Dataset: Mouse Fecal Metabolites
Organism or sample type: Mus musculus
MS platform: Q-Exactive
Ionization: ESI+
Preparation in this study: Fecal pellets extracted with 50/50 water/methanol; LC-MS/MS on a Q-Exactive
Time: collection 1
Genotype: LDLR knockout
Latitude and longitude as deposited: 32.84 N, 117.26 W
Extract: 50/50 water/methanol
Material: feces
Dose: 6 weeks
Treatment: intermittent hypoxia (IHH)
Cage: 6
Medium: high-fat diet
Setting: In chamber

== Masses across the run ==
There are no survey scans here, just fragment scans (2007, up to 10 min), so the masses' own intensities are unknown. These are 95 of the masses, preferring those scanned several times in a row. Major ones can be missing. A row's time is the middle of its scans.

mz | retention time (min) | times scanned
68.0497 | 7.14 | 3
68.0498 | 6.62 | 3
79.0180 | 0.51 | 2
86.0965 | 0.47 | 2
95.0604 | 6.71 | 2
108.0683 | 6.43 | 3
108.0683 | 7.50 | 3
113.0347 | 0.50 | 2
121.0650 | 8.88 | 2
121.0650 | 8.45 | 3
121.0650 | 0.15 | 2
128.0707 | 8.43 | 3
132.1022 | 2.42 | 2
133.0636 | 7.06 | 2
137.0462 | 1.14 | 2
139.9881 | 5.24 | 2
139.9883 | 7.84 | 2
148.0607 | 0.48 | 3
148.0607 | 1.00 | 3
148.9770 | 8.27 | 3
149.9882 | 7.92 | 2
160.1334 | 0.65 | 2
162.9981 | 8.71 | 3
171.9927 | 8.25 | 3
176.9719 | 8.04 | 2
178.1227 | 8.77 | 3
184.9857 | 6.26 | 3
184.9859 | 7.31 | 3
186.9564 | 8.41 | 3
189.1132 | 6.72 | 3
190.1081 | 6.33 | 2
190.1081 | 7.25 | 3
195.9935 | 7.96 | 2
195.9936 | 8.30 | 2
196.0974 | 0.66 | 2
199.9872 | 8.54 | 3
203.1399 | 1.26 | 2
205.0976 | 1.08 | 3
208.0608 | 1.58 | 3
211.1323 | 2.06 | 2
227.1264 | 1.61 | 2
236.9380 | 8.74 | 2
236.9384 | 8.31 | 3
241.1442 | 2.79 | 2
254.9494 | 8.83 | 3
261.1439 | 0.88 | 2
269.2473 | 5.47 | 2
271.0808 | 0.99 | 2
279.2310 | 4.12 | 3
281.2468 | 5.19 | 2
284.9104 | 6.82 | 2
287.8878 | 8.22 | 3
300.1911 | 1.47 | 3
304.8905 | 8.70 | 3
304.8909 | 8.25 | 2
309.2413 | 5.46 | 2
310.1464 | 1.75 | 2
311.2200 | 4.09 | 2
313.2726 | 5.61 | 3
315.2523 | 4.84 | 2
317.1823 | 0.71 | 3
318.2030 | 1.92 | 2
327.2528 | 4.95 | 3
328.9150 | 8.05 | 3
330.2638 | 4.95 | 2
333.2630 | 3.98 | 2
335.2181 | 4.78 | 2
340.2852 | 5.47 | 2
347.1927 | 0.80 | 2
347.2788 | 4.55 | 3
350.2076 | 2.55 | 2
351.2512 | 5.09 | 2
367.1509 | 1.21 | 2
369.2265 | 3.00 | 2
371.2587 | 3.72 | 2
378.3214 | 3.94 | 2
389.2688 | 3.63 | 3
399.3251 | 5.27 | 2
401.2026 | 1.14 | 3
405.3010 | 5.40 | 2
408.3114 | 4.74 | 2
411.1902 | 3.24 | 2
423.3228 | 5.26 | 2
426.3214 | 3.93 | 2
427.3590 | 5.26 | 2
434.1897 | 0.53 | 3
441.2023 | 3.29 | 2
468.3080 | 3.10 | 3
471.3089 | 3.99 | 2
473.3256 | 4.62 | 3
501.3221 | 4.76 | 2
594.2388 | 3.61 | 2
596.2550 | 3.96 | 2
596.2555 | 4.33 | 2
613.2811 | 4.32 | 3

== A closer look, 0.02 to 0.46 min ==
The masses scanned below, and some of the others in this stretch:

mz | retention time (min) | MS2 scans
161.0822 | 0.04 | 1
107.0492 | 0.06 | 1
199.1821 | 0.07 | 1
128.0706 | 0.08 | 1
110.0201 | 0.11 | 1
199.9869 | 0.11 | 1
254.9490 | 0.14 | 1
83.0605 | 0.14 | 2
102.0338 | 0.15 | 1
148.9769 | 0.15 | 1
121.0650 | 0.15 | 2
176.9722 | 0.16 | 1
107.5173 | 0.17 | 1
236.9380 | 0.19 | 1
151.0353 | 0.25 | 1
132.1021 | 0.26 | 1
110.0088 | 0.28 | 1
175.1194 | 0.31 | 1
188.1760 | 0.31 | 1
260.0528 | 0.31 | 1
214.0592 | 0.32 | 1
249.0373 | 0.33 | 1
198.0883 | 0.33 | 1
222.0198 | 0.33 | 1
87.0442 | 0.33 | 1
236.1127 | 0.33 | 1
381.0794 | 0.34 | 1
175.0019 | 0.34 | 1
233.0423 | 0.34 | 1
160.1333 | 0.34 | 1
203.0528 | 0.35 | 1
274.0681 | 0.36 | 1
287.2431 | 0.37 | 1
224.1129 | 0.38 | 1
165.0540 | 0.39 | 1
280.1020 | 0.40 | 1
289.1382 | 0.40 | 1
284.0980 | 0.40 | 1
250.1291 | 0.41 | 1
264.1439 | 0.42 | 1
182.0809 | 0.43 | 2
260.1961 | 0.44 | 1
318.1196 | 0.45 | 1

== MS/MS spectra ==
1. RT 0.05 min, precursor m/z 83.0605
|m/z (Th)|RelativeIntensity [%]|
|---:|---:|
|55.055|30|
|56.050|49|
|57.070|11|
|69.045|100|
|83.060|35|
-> Ion C4H7N2+, likely [M+H]+ of C4H6N2; structure open.
Annotated peaks: 56.050: C3H6N+ | 69.045: C3H5N2+ | 83.060: C4H7N2+ precursor

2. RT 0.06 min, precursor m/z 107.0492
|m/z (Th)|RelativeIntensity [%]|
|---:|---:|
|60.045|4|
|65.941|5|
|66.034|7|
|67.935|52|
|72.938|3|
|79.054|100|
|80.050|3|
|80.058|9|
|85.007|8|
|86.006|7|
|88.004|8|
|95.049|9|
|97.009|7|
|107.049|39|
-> The ion is C7H7O+.
Annotated peaks: 79.054: C6H7+

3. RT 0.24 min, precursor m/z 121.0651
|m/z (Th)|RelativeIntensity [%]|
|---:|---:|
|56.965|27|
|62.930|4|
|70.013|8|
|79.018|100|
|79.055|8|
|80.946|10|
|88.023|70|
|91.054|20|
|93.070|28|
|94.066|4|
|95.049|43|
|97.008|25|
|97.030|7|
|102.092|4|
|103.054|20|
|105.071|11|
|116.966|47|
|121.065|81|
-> The ion is C8H9O+.
Annotated peaks: 79.018: C5H3O+ | 79.055: C6H7+ | 91.054: C7H7+ | 93.070: C7H9+ | 95.049: C6H7O+ | 103.054: C8H7+ | 121.065: C8H9O+ precursor

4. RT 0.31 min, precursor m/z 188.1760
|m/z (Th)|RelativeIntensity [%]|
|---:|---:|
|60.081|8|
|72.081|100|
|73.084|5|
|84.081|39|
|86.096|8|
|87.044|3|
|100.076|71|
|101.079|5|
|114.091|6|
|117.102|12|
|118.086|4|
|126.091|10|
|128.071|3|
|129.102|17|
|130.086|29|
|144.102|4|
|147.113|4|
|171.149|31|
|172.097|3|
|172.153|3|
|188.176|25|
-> [M+H]+ of N1-Acetylspermidine (C9H21N3O); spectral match. CC(=O)NCCCNCCCCN.
Annotated peaks: 60.081: C3H10N+ | 72.081: C4H10N+ | 84.081: C5H10N+ | 86.096: C5H12N+ | 100.076: C5H10NO+ | 114.091: C6H12NO+ | 117.102: C5H13N2O+ | 129.102: C6H13N2O+ | 171.149: C9H19N2O+ | 188.176: C9H22N3O+ precursor

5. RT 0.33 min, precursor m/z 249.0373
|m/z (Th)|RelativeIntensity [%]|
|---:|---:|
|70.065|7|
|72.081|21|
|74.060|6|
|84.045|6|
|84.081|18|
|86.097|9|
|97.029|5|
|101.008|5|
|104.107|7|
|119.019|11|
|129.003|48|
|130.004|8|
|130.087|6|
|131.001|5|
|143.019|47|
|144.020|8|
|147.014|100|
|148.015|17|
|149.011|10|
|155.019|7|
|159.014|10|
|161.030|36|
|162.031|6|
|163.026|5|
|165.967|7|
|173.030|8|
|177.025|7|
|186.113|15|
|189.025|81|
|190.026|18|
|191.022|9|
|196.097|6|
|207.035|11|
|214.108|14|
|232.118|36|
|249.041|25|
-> By mass alone: 84.045 C4H6NO+, 74.060 C3H8NO+, 72.081 C4H10N+, 70.065 C4H8N+.

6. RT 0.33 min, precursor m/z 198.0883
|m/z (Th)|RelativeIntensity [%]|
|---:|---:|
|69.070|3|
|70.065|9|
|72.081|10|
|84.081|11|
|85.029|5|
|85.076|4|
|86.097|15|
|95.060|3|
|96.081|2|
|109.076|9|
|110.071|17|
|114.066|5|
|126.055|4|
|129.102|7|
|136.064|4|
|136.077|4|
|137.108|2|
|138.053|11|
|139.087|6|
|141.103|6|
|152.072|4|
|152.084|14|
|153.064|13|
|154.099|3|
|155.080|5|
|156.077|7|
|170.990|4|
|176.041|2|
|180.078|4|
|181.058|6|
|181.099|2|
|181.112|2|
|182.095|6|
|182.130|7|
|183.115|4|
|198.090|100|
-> Mass differences fit H2O to 180.078, CO2 to 154.099, CH2O2 to 152.084. By mass alone: 152.072 C8H10NO2+, 109.076 C6H9N2+, 96.081 C6H10N+, 95.060 C5H7N2+, 86.097 C5H12N+, 85.076 C4H9N2+, 85.029 C4H5O2+, 84.081 C5H10N+, 72.081 C4H10N+, 70.065 C4H8N+, 69.070 C5H9+. Often a marker: 86.097 (leucine or isoleucine immonium), 84.081 (lysine or pipecolate immonium), 70.065 (proline immonium); isomers are possible.

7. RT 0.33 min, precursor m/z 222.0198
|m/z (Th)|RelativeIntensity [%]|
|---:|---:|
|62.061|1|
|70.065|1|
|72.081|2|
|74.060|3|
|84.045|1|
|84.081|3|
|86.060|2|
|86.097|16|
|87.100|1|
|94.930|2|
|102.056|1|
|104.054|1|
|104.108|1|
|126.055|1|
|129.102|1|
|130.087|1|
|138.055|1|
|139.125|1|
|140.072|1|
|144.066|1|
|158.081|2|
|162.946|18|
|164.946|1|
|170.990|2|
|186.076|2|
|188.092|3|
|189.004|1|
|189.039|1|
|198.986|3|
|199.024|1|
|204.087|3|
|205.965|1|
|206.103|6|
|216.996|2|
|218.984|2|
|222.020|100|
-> Best ion formula, uncertain: C5H13KNO4S+.
Structure candidates for C5H13NO4S [M+K]+, most likely first: choline sulfate, C[N+](C)(C)CCOS(=O)(=O)[O-] (47%) | other (53%)
Annotated peaks: 70.065: C4H8N+ | 72.081: C4H10N+ | 74.060: C3H8NO+ | 84.081: C5H10N+ | 86.060: C4H8NO+ | 86.097: C5H12N+ | 102.056: C4H8NO2+ | 162.946: C2H4KO4S+ | 222.020: C5H13KNO4S+ precursor

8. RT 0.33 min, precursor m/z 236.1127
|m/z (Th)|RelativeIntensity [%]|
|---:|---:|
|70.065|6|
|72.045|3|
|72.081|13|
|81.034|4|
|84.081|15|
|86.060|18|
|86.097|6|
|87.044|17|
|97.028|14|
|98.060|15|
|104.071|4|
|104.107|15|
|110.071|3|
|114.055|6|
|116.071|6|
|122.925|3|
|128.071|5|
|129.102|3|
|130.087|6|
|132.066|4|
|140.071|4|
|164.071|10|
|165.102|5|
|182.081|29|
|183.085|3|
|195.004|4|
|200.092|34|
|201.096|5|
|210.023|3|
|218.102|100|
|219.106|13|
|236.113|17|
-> Ion C9H18NO6+, likely [M+H]+ of C9H17NO6; structure open. Likely class: Carboxylic acids and derivatives.
Annotated peaks: 70.065: C4H8N+ | 72.081: C4H10N+ | 81.034: C5H5O+ | 84.081: C5H10N+ | 86.060: C4H8NO+ | 86.097: C5H12N+ | 87.044: C4H7O2+ | 97.028: C5H5O2+ | 98.060: C5H8NO+ | 104.107: C5H14NO+ | 114.055: C5H8NO2+ | 116.071: C5H10NO2+ | 128.071: C6H10NO2+ | 130.087: C6H12NO2+ | 132.066: C5H10NO3+ | 164.071: C9H10NO2+ | 182.081: C9H12NO3+ | 200.092: C9H14NO4+ | 218.102: C9H16NO5+ | 236.113: C9H18NO6+ precursor

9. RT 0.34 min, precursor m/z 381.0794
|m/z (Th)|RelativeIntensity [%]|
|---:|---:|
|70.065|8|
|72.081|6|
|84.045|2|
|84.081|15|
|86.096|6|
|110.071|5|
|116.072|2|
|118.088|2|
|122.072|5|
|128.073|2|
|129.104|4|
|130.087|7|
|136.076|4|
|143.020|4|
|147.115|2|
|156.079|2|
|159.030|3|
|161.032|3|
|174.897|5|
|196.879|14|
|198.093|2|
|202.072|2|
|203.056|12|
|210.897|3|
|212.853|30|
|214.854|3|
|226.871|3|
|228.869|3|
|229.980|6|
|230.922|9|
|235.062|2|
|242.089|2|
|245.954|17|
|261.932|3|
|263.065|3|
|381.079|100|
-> By mass alone: 118.088 C5H12NO2+, 116.072 C5H10NO2+, 86.096 C5H12N+, 84.081 C5H10N+, 84.045 C4H6NO+, 72.081 C4H10N+, 70.065 C4H8N+. Often a marker: 86.096 (leucine or isoleucine immonium), 84.081 (lysine or pipecolate immonium), 70.065 (proline immonium); isomers are possible.

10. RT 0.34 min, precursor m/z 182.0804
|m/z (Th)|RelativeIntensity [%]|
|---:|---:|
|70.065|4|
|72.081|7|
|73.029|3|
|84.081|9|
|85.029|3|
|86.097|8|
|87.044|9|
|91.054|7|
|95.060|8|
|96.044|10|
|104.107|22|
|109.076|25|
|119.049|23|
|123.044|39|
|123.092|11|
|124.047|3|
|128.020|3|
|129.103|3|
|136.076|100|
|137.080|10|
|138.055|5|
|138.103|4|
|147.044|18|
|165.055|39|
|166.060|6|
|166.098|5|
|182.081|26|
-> Formula C9H11NO3, ion [M+H]+. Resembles Tyrosine (NC(Cc1ccc(O)cc1)C(=O)O) but not peak for peak; possibly an isomer.
Annotated peaks: 91.054: C7H7+ | 119.049: C8H7O+ | 123.044: C7H7O2+ | 136.076: C8H10NO+ | 147.044: C9H7O2+ | 165.055: C9H9O3+ | 182.081: C9H12NO3+ precursor

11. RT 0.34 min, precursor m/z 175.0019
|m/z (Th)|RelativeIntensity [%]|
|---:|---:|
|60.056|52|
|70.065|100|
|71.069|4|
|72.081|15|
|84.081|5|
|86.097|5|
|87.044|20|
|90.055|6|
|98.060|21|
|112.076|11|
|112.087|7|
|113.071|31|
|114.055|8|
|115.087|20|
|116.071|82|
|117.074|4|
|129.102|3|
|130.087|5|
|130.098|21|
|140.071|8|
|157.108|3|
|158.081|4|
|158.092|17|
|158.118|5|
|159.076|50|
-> Not annotated.

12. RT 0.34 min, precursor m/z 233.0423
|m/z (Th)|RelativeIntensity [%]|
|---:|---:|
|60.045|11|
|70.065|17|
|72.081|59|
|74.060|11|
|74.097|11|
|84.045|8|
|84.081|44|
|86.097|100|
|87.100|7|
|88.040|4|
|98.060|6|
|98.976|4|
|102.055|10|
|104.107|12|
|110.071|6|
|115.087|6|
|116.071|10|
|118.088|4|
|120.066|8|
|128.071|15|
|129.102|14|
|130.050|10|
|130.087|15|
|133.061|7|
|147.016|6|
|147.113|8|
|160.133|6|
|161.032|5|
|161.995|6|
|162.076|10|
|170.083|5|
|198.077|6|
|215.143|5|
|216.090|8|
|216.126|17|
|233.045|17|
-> By mass alone: 130.050 C5H8NO3+, 116.071 C5H10NO2+, 102.055 C4H8NO2+, 84.081 C5H10N+, 84.045 C4H6NO+, 74.060 C3H8NO+, 72.081 C4H10N+, 70.065 C4H8N+, 60.045 C2H6NO+. Often a marker: 84.081 (lysine or pipecolate immonium), 70.065 (proline immonium); isomers are possible.

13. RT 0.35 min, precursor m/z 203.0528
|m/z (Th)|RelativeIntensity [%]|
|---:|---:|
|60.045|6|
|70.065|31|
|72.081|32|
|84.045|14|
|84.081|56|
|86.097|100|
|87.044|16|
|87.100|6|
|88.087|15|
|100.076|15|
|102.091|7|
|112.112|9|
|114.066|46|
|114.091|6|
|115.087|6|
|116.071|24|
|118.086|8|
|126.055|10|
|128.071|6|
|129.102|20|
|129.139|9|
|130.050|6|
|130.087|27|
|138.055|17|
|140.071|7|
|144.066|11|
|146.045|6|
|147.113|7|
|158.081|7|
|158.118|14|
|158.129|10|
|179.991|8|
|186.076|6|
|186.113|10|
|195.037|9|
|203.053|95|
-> By mass alone: 130.050 C5H8NO3+, 87.044 C4H7O2+, 84.045 C4H6NO+, 60.045 C2H6NO+.

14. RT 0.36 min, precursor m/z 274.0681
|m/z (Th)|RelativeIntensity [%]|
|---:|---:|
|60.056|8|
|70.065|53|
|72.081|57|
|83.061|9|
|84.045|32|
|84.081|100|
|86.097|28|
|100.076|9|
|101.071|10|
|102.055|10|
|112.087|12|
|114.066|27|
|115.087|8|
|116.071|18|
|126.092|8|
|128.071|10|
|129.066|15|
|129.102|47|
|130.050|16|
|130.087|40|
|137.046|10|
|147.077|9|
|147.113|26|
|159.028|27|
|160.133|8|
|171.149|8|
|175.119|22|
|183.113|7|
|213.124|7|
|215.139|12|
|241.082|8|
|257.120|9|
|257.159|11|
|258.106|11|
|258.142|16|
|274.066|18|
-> Elutes with scan 8, and the two masses fit one molecule, C9H17NO6, as [M+H]+ there and [M+K]+ here. Going by this scan only: By mass alone: 130.050 C5H8NO3+, 116.071 C5H10NO2+, 115.087 C5H11N2O+, 102.055 C4H8NO2+, 101.071 C4H9N2O+, 86.097 C5H12N+, 84.081 C5H10N+, 84.045 C4H6NO+, 83.061 C4H7N2+, 72.081 C4H10N+, 70.065 C4H8N+. Often a marker: 86.097 (leucine or isoleucine immonium), 84.081 (lysine or pipecolate immonium), 84.045 (glutamate or glutamine fragment); isomers are possible.

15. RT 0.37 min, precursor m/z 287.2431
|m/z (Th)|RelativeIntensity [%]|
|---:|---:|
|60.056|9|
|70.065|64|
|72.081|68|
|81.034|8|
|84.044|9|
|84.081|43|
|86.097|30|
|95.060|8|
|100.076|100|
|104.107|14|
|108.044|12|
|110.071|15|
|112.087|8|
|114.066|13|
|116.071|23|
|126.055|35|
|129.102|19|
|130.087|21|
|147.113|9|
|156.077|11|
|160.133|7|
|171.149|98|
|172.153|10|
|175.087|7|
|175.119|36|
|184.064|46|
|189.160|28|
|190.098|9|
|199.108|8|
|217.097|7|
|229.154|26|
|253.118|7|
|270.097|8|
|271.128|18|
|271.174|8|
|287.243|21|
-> [M+H]+ of C14H30N4O2; best candidate, uncertain: N1,N12-Diacetylspermine, CC(=O)NCCCNCCCCNCCCNC(C)=O. This scan alone may not settle the call.
Structure candidates for C14H30N4O2 [M+H]+, most likely first: N1,N12-Diacetylspermine, CC(=O)NCCCNCCCCNCCCNC(C)=O (67%) | other (33%)
Annotated peaks: 70.065: C4H8N+ | 72.081: C4H10N+ | 81.034: C5H5O+ | 84.044: C4H6NO+ | 84.081: C5H10N+ | 86.097: C5H12N+ | 95.060: C5H7N2+ | 100.076: C5H10NO+ | 104.107: C5H14NO+ | 108.044: C6H6NO+ | 110.071: C5H8N3+ | 112.087: C5H10N3+ | 114.066: C4H8N3O+ | 116.071: C5H10NO2+ | 126.055: C6H8NO2+ | 129.102: C6H13N2O+ | 130.087: C6H12NO2+ | 147.113: C6H15N2O2+ | 156.077: C6H10N3O2+ | 160.133: C8H18NO2+ | 171.149: C9H19N2O+ | 175.119: C6H15N4O2+ | 189.160: C9H21N2O2+ | 287.243: C14H31N4O2+ precursor

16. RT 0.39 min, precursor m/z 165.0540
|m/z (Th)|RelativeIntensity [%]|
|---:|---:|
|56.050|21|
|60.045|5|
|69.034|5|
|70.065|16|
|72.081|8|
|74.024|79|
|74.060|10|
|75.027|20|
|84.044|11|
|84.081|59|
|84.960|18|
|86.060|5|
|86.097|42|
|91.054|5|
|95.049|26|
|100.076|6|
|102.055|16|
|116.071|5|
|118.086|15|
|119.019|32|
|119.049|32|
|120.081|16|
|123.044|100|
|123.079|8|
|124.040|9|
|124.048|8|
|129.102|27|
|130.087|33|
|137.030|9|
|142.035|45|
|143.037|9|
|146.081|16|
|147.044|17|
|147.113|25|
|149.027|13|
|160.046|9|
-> Elutes with scan 10, and the two masses fit one molecule, C9H11NO3, as [M+H]+ there and [M+H-NH3]+ here. From this scan alone: Mass differences fit H2O to 147.044, C2H2O to 123.044, CH2O2 to 119.049. By mass alone: 118.086 C5H12NO2+, 102.055 C4H8NO2+, 91.054 C7H7+, 86.097 C5H12N+, 84.044 C4H6NO+, 74.060 C3H8NO+, 60.045 C2H6NO+, 56.050 C3H6N+. Often a marker: 86.097 (leucine or isoleucine immonium); isomers are possible.

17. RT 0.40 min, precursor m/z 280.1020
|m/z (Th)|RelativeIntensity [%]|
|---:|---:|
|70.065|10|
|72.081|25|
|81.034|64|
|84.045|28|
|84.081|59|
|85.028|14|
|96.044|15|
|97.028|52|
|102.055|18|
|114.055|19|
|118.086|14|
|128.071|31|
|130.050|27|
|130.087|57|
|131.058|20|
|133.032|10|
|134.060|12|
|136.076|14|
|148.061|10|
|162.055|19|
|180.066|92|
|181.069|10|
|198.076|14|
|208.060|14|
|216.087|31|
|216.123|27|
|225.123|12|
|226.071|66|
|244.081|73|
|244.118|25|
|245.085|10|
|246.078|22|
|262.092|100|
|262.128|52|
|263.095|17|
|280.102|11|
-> Ion C10H18NO8+, likely [M+H]+ of C10H17NO8; structure open. This scan alone may not settle the call.
Structure candidates for C10H17NO8 [M+H]+, most likely first: O=C(O)CCC(NCC1(O)OCC(O)C1O)C(=O)O (in silico) (7%) | O=C(O)CCC(NCC(=O)C(O)C(O)CO)C(=O)O (in silico) (4%) | NC(CCC(=O)O)C(=O)OCC1OC(O)C(O)C1O (3%) | other (86%)
Annotated peaks: 70.065: C4H8N+ | 72.081: C4H10N+ | 81.034: C5H5O+ | 84.045: C4H6NO+ | 84.081: C5H10N+ | 85.028: C4H5O2+ | 96.044: C5H6NO+ | 97.028: C5H5O2+ | 102.055: C4H8NO2+ | 114.055: C5H8NO2+ | 118.086: C5H12NO2+ | 128.071: C6H10NO2+ | 130.050: C5H8NO3+ | 130.087: C6H12NO2+ | 134.060: C8H8NO+ | 136.076: C8H10NO+ | 148.061: C5H10NO4+ | 162.055: C9H8NO2+ | 180.066: C9H10NO3+ | 198.076: C9H12NO4+ | 208.060: C10H10NO4+ | 216.087: C9H14NO5+ | 226.071: C10H12NO5+ | 244.081: C10H14NO6+ | 262.092: C10H16NO7+ | 280.102: C10H18NO8+ precursor

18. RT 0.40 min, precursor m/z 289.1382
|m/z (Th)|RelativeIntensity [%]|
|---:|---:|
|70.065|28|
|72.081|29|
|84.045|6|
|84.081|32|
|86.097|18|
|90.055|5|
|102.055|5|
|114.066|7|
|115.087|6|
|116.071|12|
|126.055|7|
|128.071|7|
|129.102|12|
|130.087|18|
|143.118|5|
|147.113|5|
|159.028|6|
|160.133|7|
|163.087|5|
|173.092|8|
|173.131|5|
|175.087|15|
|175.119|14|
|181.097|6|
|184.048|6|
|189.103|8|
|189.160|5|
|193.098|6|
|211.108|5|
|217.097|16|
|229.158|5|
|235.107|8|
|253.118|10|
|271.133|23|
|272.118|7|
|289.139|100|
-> Ion C12H21N2O6+, likely [M+H]+ of C12H20N2O6; structure open. Likely class: Diazines. This scan alone may not settle the call.
Structure candidates for C12H20N2O6 [M+H]+, most likely first: 4-[6-(2,3,4-trihydroxybutyl)pyrazin-2-yl]butane-1,2,3-triol, OCC(O)C(O)Cc1cncc(CC(O)C(O)CO)n1 (8%) | 4-[5-(2,3,4-trihydroxybutyl)pyrazin-2-yl]butane-1,2,3-triol, OCC(O)C(O)Cc1cnc(CC(O)C(O)CO)cn1 (in silico) (6%) | 1-[5-(3,4-dihydroxybutyl)pyrazin-2-yl]butane-1,2,3,4-tetrol, OCC(O)CCc1cnc(C(O)C(O)C(O)CO)cn1 (4%) | other (82%)
Annotated peaks: 70.065: C4H8N+ | 72.081: C4H10N+ | 84.045: C4H6NO+ | 84.081: C5H10N+ | 86.097: C5H12N+ | 90.055: C3H8NO2+ | 102.055: C4H8NO2+ | 115.087: C5H11N2O+ | 116.071: C5H10NO2+ | 126.055: C6H8NO2+ | 128.071: C6H10NO2+ | 129.102: C6H13N2O+ | 130.087: C6H12NO2+ | 143.118: C7H15N2O+ | 147.113: C6H15N2O2+ | 159.028: C6H7O5+ | 160.133: C8H18NO2+ | 163.087: C9H11N2O+ | 173.092: C7H13N2O3+ | 175.087: C10H11N2O+ | 181.097: C9H13N2O2+ | 189.103: C11H13N2O+ | 189.160: C9H21N2O2+ | 193.098: C10H13N2O2+ | 211.108: C10H15N2O3+ | 217.097: C12H13N2O2+ | 235.107: C12H15N2O3+ | 253.118: C12H17N2O4+ | 289.139: C12H21N2O6+ precursor

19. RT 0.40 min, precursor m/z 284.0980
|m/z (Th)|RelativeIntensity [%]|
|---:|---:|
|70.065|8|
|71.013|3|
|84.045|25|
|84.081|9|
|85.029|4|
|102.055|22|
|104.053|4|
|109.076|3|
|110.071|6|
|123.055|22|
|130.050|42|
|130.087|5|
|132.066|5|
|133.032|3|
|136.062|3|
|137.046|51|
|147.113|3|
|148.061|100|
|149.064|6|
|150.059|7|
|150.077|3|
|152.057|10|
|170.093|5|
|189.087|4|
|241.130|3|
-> Best ion formula, uncertain: C10H14N5O5+.
Annotated peaks: 70.065: C4H8N+ | 84.045: C4H6NO+ | 84.081: C5H10N+ | 102.055: C4H8NO2+ | 110.071: C5H8N3+ | 123.055: C6H7N2O+ | 130.050: C5H8NO3+ | 130.087: C6H12NO2+ | 132.066: C5H10NO3+ | 137.046: C5H5N4O+ | 152.057: C5H6N5O+ | 170.093: C7H12N3O2+ | 189.087: C7H13N2O4+

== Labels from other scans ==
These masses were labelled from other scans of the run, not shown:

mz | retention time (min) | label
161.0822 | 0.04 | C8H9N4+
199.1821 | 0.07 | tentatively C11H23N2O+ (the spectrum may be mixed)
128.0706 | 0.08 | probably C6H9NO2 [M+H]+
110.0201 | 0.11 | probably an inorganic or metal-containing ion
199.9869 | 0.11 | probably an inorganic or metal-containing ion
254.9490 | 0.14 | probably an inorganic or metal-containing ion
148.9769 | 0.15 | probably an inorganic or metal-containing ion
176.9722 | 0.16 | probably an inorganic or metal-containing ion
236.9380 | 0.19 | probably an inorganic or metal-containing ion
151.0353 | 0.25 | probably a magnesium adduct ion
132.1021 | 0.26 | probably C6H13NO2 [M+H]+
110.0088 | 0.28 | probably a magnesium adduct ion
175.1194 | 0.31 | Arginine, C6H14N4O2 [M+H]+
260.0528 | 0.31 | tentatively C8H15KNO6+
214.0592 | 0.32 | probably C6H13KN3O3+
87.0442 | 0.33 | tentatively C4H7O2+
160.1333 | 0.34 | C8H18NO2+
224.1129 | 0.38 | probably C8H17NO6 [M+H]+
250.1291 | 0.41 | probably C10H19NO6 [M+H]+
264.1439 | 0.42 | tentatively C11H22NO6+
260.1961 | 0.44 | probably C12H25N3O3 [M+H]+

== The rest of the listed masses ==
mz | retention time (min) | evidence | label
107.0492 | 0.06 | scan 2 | C7H7O+
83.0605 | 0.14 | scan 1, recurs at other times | probably C4H6N2 [M+H]+ (perhaps background, or a peak's tail)
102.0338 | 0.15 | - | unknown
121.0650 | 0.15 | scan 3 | C8H9O+
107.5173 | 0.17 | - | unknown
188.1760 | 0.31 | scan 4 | putatively N1-Acetylspermidine, C9H21N3O [M+H]+
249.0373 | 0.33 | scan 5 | unknown
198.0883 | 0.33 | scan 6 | unknown
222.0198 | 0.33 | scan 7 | tentatively C5H13KNO4S+
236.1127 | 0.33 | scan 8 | probably C9H17NO6 [M+H]+
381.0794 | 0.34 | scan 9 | unknown
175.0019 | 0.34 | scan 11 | unknown
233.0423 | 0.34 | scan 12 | unknown
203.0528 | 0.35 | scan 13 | unknown
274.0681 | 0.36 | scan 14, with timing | probably [M+K]+ of the molecule that gives 236.1127 (C9H17NO6)
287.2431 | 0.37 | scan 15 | tentatively N1,N12-Diacetylspermine, C14H30N4O2 [M+H]+
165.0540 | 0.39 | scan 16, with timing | probably [M+H-NH3]+ of the molecule that gives 182.0809 (tentatively Tyrosine or an isomer)
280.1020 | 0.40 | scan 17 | probably C10H17NO8 [M+H]+
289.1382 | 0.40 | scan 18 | probably C12H20N2O6 [M+H]+
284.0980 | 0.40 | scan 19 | tentatively C10H14N5O5+
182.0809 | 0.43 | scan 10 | tentatively Tyrosine or an isomer, C9H11NO3 [M+H]+
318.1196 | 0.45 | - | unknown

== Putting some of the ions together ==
- At 0.33 min, 2 masses probably come from one molecule, C9H17NO6: 236.1127 [M+H]+ and 274.0681 [M+K]+.
- At 0.43 min, 2 masses probably come from one molecule, tentatively Tyrosine or an isomer (C9H11NO3): 182.0809 [M+H]+ and 165.0540 [M+H-NH3]+.